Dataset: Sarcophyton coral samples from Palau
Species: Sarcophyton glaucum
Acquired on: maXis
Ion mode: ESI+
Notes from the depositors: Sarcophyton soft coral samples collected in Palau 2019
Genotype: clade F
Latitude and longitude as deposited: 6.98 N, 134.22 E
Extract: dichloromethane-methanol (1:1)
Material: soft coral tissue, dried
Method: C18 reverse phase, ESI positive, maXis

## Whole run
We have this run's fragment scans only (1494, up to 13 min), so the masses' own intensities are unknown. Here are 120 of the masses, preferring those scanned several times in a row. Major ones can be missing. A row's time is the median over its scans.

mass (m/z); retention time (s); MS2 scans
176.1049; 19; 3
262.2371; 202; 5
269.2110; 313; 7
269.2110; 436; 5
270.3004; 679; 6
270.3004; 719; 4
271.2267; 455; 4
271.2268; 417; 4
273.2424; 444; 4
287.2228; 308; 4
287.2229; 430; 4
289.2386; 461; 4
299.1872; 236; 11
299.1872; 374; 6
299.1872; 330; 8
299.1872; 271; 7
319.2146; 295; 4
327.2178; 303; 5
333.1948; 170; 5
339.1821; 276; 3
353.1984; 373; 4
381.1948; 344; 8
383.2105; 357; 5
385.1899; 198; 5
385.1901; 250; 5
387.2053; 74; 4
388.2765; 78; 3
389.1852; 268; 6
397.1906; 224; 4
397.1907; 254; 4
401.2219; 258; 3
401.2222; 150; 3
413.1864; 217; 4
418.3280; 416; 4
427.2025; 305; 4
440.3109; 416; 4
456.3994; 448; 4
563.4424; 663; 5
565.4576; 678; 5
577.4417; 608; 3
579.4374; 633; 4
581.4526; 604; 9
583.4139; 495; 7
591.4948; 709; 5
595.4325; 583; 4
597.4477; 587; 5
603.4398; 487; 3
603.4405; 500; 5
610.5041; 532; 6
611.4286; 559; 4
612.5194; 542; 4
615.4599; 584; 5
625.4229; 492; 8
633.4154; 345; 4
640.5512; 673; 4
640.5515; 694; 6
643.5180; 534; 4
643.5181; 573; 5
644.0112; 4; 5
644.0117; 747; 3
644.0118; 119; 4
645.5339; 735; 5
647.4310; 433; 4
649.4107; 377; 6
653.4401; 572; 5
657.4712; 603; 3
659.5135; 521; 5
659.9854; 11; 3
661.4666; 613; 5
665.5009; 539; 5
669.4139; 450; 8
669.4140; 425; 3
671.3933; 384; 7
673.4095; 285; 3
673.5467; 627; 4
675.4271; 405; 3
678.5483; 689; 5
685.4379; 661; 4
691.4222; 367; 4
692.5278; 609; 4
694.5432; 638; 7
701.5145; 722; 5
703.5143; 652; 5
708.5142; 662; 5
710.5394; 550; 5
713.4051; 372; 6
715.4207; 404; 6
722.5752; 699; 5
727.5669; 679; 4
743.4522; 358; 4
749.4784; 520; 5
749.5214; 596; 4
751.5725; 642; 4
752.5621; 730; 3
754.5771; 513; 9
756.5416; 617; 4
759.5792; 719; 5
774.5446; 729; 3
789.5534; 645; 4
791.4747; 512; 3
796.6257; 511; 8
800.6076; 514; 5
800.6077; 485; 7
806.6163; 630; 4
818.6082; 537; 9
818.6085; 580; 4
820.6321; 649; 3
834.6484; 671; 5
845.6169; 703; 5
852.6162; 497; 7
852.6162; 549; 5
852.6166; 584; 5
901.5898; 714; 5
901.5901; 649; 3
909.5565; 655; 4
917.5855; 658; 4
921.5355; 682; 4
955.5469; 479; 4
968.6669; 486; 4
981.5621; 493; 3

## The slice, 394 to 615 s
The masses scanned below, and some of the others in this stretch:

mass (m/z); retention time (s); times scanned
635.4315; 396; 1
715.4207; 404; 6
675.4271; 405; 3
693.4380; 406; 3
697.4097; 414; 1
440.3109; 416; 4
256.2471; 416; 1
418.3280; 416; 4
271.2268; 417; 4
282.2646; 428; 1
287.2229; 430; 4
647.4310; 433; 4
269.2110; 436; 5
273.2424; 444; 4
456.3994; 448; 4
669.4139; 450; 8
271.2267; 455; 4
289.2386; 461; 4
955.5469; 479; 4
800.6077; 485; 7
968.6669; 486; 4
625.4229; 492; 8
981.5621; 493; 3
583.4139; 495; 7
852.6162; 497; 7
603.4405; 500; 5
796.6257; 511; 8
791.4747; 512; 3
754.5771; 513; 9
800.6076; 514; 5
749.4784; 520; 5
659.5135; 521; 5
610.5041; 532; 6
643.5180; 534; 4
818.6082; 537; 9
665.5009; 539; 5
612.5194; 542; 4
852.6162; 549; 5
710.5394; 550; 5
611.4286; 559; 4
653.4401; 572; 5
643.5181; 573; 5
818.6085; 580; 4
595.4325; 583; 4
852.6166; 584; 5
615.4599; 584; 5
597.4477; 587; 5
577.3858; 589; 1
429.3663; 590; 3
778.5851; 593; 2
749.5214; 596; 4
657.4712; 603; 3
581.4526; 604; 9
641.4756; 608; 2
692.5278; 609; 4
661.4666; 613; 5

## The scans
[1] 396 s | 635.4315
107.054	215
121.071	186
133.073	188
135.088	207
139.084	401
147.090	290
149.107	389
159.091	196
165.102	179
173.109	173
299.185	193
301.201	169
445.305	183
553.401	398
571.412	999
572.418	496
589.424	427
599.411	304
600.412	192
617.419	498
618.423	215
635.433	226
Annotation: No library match. No formula scored well. Losses from the precursor: H2O to 617.419, 2 H2O to 599.411, CH2O2 to 589.424. Low-mass fragments fit 165.102 C9H13N2O+, 159.091 C10H11N2+. Possible markers: 159.091 (tryptophan immonium).

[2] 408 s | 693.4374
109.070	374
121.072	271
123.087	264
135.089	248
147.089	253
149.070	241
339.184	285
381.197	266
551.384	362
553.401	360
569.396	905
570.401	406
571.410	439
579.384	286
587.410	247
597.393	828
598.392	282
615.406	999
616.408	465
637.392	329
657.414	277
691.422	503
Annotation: Ion formula probably C42H61O8+.

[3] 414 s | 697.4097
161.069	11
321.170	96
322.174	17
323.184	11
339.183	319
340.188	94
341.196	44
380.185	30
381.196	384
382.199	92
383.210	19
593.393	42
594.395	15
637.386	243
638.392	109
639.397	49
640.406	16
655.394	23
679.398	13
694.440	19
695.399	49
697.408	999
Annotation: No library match. Candidate ion formulas, none certain: C39H57N2O9+, score 0.18. Losses from the precursor: C2H4O2 to 637.386.

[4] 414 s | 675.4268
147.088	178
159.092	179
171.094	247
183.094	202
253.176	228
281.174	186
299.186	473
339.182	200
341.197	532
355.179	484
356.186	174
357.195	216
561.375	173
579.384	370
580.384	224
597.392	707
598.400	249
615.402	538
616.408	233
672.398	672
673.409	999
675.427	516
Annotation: Ion formula probably C42H59O7+. This scan alone may not settle the call.

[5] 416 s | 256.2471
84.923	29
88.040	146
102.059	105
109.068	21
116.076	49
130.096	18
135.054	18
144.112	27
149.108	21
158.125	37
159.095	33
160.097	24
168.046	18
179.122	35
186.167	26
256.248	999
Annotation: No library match. No formula scored well.

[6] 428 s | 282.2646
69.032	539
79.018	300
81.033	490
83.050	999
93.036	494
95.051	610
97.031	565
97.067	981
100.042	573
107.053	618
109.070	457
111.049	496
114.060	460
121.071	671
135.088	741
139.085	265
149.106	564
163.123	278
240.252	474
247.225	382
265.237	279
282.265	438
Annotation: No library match. No formula scored well. Losses from the precursor: NH3 to 265.237. Low-mass fragments fit 81.033 C5H5O+, 79.018 C5H3O+.

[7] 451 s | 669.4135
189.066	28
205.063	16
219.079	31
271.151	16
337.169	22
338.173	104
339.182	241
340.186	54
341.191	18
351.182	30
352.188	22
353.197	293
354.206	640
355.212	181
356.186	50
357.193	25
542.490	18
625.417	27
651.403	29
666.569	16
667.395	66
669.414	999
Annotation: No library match. No formula scored well.

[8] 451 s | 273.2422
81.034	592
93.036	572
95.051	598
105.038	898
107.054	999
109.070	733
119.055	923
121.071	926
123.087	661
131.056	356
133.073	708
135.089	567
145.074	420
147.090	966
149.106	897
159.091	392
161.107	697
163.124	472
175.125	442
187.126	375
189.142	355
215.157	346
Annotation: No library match. No formula scored well.

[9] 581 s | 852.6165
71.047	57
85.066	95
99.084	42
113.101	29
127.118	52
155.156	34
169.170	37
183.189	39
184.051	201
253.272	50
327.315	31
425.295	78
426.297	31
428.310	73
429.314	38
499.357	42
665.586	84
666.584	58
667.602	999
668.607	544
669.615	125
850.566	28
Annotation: Ion formula probably C48H87NO9P+. Confidence 0.52.
Annotated peaks: 667.602 = C45H79O3+; 666.584 = C44H76NO3+; 184.051 = C12H8O2+•; 85.066 = C5H9O+

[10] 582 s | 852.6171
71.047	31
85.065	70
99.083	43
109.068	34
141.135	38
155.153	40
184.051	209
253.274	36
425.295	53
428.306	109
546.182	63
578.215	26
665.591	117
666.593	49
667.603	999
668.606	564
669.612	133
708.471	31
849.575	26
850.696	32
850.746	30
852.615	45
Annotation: Ion formula probably C48H87NO9P+. Confidence 0.52.
Annotated peaks: 852.615 = C48H87NO9P+ precursor; 667.603 = C45H79O3+; 85.065 = C5H9O+

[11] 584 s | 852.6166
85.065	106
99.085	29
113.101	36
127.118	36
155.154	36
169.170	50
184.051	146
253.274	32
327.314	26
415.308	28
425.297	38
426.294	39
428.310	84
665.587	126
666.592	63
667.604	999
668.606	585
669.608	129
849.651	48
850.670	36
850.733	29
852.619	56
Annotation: Ion formula probably C48H87NO9P+. Confidence 0.52.
Annotated peaks: 852.619 = C48H87NO9P+ precursor; 667.604 = C45H79O3+; 665.587 = C45H77O3+; 85.065 = C5H9O+

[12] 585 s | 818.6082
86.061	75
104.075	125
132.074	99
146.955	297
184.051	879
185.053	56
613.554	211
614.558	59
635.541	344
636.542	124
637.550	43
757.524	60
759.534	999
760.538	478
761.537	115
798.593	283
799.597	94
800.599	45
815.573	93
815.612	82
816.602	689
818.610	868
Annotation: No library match. No formula scored well. Losses from the precursor: C3H9N to 759.534. Low-mass fragments fit 86.061 C4H8NO+.

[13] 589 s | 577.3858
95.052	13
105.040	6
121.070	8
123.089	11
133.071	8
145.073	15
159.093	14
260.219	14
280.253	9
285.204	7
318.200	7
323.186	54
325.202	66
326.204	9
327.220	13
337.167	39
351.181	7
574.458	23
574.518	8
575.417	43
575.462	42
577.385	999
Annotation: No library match. No formula scored well.

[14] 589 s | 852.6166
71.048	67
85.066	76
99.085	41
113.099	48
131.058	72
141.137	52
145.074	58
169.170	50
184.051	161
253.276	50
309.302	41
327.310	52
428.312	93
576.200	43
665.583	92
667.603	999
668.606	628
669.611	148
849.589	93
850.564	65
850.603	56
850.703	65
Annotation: Ion formula probably C48H87NO9P+. Confidence 0.52.
Annotated peaks: 667.603 = C45H79O3+; 665.583 = C38H82O6P+; 85.066 = C5H9O+

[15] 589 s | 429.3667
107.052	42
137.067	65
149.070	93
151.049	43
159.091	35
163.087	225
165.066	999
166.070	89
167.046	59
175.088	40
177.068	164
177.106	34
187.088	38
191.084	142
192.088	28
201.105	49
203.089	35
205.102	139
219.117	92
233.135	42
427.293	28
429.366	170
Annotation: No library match. No formula scored well.

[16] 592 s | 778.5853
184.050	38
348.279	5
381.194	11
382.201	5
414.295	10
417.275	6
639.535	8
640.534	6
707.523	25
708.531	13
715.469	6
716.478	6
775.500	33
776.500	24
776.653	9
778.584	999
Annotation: Ion formula probably C43H81NNaO9+. This ion alone may not settle the call.

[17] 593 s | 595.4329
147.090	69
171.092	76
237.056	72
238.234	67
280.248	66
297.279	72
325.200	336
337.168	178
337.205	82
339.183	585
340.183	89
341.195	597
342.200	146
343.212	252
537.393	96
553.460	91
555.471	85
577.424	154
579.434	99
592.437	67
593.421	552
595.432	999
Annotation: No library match. No formula scored well. Low-mass fragments fit 171.092 C11H11N2+.

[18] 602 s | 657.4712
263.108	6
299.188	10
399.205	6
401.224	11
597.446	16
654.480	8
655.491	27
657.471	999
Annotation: Ion formula probably C38H66NaO7+. This scan alone may not settle the call.

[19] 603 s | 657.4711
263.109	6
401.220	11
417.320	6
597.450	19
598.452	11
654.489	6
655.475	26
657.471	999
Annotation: Ion formula probably C38H66NaO7+.

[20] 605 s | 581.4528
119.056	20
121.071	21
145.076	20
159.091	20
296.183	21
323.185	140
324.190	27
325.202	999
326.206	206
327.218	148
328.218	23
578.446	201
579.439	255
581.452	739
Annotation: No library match. Candidate ion formulas, none certain: C33H61N2O6+, score 0.19.

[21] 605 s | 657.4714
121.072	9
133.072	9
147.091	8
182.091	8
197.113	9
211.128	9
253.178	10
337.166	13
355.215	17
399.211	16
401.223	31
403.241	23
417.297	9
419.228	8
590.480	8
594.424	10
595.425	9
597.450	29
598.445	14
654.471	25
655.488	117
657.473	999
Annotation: Ion formula probably C38H66NaO7+. This scan alone may not settle the call.

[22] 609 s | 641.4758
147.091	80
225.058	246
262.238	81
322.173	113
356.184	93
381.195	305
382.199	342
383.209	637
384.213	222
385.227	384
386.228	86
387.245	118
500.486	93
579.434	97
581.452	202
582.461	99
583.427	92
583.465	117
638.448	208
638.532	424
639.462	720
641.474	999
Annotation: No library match. No formula scored well. Low-mass fragments fit 147.091 C9H11N2+.

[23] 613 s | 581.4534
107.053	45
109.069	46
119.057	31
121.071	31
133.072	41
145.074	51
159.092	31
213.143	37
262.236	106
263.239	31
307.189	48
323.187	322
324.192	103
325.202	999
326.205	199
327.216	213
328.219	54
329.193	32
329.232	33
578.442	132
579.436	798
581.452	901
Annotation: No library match. Candidate ion formulas, none certain: C33H61N2O6+, score 0.20.

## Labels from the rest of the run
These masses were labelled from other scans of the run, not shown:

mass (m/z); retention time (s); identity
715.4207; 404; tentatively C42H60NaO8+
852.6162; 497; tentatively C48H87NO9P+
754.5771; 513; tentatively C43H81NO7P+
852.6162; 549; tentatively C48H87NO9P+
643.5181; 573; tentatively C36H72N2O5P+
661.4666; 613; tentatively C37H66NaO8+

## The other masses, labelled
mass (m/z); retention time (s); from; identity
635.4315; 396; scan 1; not assigned
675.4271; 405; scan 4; tentatively C42H59O7+
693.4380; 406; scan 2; tentatively C42H61O8+
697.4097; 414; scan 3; not assigned
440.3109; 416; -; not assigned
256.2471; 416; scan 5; not assigned
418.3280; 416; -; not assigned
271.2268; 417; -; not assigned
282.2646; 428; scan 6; not assigned
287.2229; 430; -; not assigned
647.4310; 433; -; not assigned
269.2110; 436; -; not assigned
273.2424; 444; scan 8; not assigned
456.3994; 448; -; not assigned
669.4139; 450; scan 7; not assigned
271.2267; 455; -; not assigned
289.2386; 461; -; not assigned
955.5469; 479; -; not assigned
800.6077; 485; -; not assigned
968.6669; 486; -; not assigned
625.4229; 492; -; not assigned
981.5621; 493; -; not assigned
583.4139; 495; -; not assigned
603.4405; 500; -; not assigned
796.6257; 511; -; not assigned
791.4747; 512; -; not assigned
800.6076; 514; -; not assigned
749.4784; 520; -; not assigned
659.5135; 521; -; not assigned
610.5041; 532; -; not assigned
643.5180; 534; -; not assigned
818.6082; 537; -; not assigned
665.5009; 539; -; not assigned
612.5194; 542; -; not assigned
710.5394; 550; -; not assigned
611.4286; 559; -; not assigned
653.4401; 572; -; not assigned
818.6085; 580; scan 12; not assigned
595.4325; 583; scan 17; not assigned
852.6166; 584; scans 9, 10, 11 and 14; tentatively C48H87NO9P+
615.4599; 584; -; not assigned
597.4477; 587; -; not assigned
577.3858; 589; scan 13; not assigned
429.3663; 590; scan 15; not assigned
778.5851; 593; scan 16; tentatively C43H81NNaO9+
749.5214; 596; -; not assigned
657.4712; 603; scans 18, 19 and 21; tentatively C38H66NaO7+
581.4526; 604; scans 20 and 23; not assigned
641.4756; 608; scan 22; not assigned
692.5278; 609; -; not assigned